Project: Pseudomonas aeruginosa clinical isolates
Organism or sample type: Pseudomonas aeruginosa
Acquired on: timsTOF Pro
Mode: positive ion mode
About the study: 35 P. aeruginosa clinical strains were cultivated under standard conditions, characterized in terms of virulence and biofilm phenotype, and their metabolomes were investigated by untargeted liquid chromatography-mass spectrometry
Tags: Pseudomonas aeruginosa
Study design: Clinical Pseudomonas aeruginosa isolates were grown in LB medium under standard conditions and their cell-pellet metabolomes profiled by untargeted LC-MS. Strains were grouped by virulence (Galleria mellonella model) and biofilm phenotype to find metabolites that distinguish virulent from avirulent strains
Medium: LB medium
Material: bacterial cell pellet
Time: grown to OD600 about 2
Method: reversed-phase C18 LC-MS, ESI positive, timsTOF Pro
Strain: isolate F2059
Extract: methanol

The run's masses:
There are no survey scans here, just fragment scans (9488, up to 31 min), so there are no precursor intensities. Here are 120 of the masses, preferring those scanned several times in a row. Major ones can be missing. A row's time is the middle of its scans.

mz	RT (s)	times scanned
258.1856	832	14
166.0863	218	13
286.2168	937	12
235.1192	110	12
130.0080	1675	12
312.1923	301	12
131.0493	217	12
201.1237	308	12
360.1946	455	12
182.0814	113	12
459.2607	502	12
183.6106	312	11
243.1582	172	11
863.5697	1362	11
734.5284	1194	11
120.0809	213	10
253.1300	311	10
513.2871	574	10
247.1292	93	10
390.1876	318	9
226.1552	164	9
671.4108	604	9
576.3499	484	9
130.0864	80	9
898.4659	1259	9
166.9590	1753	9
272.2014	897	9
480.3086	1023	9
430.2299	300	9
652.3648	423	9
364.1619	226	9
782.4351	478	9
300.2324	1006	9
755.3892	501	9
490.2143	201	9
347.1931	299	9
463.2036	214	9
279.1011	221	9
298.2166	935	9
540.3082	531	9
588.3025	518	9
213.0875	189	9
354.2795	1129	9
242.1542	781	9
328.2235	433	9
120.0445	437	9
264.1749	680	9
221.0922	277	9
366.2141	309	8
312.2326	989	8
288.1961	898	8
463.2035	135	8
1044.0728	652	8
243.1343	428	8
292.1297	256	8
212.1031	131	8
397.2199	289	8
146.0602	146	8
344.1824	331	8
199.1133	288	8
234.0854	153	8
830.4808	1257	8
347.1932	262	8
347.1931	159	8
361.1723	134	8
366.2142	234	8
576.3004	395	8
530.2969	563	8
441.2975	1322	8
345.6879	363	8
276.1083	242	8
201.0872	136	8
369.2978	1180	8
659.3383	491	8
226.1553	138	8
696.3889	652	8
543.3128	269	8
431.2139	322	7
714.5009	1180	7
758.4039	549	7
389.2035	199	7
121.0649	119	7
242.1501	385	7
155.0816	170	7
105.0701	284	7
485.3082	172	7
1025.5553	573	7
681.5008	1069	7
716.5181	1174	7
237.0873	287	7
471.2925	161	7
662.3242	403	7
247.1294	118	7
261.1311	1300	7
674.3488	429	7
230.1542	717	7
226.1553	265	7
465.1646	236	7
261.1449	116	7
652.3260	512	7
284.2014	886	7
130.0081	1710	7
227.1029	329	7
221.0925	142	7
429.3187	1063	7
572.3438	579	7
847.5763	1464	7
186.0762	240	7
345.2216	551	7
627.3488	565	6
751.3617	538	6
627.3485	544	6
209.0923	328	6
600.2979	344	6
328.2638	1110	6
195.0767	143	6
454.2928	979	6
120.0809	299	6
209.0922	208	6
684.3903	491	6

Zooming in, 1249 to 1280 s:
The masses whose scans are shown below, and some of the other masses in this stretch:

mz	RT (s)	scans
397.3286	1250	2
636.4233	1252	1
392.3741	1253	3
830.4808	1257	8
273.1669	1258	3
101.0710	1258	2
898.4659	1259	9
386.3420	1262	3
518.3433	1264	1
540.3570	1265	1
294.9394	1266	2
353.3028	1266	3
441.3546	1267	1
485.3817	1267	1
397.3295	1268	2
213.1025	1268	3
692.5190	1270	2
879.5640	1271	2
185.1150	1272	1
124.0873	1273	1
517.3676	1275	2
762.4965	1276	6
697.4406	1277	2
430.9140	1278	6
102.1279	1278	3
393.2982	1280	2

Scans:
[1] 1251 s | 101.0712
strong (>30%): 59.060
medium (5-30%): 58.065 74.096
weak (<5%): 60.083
Likely formula C4H8N2O ([M+H]+, ion C4H9N2O+). (p = 0.80). Likely class: Carboxylic acids and derivatives.
Peaks: 58.065 C3H8N+ (loss of HNCO) | 59.060 C2H7N2+ (loss of C2H2O)
Ranked candidates for C4H8N2O [M+H]+: N-(1-aminoethylidene)acetamide, CC(=O)N=C(C)N (20%) | N-(methyliminomethyl)acetamide, CN=CNC(C)=O (5%) | not listed (75%)

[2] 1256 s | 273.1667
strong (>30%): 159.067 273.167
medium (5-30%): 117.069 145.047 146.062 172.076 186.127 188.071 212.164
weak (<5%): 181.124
By mass alone: 117.069 C9H9+.

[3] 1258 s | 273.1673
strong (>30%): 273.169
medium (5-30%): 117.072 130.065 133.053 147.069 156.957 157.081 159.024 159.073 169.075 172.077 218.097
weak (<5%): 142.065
Unknown.

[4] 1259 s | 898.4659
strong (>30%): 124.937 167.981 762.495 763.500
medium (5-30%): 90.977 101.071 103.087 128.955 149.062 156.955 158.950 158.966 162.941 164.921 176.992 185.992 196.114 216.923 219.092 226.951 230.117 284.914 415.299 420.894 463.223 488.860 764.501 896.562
By mass alone: 103.087 C4H11N2O+, 101.071 C4H9N2O+.

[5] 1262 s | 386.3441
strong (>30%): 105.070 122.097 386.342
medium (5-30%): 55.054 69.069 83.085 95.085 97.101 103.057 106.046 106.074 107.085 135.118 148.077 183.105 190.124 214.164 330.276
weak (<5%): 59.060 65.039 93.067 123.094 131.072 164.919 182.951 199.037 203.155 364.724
Likely formula C26H43NO ([M+H]+, ion C26H44NO+). (p = 0.90).
Peaks: 55.054 C4H7+ | 65.039 C5H5+ | 69.069 C5H9+ | 83.085 C6H11+ | 95.085 C7H11+ | 97.101 C7H13+ | 105.070 C8H9+ | 107.085 C8H11+ | 122.097 C8H12N+ | 148.077 C9H10NO+ | 190.124 C12H16NO+ | 386.342 C26H44NO+ (precursor)

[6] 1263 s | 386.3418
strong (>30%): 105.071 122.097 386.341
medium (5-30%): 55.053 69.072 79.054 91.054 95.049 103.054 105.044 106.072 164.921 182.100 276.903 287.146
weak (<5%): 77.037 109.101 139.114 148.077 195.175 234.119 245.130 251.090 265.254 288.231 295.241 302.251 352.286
Likely formula C26H43NO ([M+H]+, ion C26H44NO+). (p = 0.92).
Peaks: 55.053 C4H7+ | 79.054 C6H7+ | 91.054 C7H7+ | 95.049 C6H7O+ | 103.054 C8H7+ | 105.071 C8H9+ | 122.097 C8H12N+ | 148.077 C9H10NO+ | 195.175 C13H23O+ | 386.341 C26H44NO+ (precursor)

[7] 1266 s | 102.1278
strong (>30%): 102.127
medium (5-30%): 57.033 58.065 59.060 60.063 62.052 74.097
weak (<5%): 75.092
Likely formula C6H15N ([M+H]+, ion C6H16N+).

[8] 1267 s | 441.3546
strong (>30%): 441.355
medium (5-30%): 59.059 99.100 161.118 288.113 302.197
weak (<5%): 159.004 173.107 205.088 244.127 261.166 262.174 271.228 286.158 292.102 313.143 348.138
By mass alone: 173.107 C11H13N2+, 161.118 C8H17O3+.

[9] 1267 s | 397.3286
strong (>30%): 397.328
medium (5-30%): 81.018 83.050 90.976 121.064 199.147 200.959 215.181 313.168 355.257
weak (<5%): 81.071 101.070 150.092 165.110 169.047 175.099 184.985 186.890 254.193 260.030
By mass alone: 150.092 C9H12NO+, 83.050 C5H7O+.

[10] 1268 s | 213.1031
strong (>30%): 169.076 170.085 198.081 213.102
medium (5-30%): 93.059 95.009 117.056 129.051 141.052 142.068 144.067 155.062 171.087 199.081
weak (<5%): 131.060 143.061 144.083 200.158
Neutral formula C13H12N2O ([M+H]+); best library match Harmine, SMILES COc1ccc2c(c1)[nH]c1c(C)nccc12. Class: Alkaloids and derivatives > Harmala alkaloids.
Peaks: 169.076 C11H9N2+ (loss of C2H4O) | 213.102 C13H13N2O+ (precursor)

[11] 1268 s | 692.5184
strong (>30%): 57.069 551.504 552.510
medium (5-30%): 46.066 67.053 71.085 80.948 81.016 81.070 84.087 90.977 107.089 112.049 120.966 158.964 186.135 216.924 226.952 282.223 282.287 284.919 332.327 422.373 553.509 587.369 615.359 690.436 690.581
By mass alone: 81.070 C6H9+, 71.085 C5H11+, 57.069 C4H9+.

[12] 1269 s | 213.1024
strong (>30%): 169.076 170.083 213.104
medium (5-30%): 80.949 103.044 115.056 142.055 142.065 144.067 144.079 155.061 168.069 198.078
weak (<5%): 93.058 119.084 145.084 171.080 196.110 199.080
Composition C13H13N2O+; not identified further. A better scan would help confirm this.

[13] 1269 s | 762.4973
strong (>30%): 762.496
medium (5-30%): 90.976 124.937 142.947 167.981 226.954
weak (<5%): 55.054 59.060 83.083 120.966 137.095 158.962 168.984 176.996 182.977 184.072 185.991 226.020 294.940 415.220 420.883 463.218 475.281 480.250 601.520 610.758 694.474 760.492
By mass alone: 59.060 C2H7N2+, 55.054 C4H7+.

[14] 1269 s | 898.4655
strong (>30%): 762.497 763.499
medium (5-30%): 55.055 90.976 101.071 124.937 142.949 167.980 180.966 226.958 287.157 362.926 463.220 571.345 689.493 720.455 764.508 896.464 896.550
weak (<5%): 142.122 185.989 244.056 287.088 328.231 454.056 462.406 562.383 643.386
By mass alone: 101.071 C4H9N2O+, 55.055 C4H7+.

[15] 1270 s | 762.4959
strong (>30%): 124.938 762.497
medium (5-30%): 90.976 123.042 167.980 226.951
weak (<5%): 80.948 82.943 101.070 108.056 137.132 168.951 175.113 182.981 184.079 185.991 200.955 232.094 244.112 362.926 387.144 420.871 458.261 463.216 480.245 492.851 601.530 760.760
By mass alone: 137.132 C10H17+, 101.070 C4H9N2O+.

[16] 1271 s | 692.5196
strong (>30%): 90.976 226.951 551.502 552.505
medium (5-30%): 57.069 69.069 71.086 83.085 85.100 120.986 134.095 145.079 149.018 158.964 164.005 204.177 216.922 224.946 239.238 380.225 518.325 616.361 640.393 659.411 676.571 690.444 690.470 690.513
[M+H]+ of PE 32:0, C37H74NO8P (rule-based lipid annotation). Only the total of carbons and double bonds is known.
Peaks: 57.069 C4H9+ | 69.069 C5H9+ | 71.086 C5H11+ | 83.085 C6H11+ | 239.238 C16H31O+ | 551.502 C35H67O4+

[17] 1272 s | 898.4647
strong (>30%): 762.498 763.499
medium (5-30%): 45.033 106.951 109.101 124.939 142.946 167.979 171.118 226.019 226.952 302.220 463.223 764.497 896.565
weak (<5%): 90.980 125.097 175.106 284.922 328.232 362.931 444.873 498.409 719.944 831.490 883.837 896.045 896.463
By mass alone: 109.101 C8H13+, 45.033 C2H5O+.

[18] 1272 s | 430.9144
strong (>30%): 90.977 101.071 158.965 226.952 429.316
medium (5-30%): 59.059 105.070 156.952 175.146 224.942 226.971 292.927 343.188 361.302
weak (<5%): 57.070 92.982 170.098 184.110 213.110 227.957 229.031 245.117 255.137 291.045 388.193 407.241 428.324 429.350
Reads as salt cluster ion. (p = 0.80)

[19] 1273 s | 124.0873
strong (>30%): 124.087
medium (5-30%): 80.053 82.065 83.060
Composition C6H10N3+; not identified further. (p = 0.99).
Peaks: 82.065 C5H8N+ (loss of CH2N2) | 83.060 C4H7N2+ (loss of C2H3N) | 124.087 C6H10N3+ (precursor)

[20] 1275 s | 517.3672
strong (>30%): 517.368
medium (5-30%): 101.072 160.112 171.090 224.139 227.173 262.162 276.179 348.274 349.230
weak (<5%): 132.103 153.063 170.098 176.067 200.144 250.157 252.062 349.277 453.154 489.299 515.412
By mass alone: 160.112 C11H14N+, 132.103 C6H14NO2+, 101.072 C4H9N2O+.

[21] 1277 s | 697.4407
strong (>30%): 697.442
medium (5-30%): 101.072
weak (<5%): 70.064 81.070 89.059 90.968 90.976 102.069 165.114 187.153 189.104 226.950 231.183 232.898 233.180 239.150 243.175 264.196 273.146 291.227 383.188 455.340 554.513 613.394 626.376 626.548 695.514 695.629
By mass alone: 101.072 C4H9N2O+, 89.059 C4H9O2+, 81.070 C6H9+.

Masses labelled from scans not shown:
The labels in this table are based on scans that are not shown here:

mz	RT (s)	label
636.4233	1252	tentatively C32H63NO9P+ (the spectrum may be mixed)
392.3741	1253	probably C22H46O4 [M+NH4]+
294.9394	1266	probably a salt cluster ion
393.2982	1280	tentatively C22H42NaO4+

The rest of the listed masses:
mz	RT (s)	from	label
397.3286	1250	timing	probably [M+Na]+ of the molecule that gives 392.3741 (C22H46O4)
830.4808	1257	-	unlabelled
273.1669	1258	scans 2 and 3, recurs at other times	unlabelled (perhaps background, or a peak's tail)
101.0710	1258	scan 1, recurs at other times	probably C4H8N2O [M+H]+ (perhaps background, or a peak's tail)
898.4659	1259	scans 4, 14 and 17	unlabelled
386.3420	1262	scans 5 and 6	probably C26H43NO [M+H]+
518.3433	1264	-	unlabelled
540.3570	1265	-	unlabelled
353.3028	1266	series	likely an ethoxylated polymer, in a series 44.026 Da apart in neutral mass
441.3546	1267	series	likely an ethoxylated polymer, in a series 44.026 Da apart in neutral mass
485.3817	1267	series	likely an ethoxylated polymer, in a series 44.026 Da apart in neutral mass
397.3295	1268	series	likely an ethoxylated polymer, in a series 44.026 Da apart in neutral mass
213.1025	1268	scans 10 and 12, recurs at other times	putatively Harmine, C13H12N2O [M+H]+ (perhaps background, or a peak's tail)
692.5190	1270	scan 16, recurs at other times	PE 32:0, C37H74NO8P [M+H]+ (perhaps background, or a peak's tail)
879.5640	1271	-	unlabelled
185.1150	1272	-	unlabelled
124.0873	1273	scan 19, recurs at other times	C6H10N3+ (perhaps background, or a peak's tail)
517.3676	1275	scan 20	unlabelled
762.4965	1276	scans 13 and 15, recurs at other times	unlabelled (perhaps background, or a peak's tail)
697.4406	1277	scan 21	unlabelled
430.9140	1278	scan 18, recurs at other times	probably a salt cluster ion (perhaps background, or a peak's tail)
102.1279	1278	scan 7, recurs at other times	probably C6H15N [M+H]+ (perhaps background, or a peak's tail)

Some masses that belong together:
- At 1253 s, 2 masses probably come from one molecule, C22H46O4: 392.3741 [M+NH4]+ and 397.3286 [M+Na]+.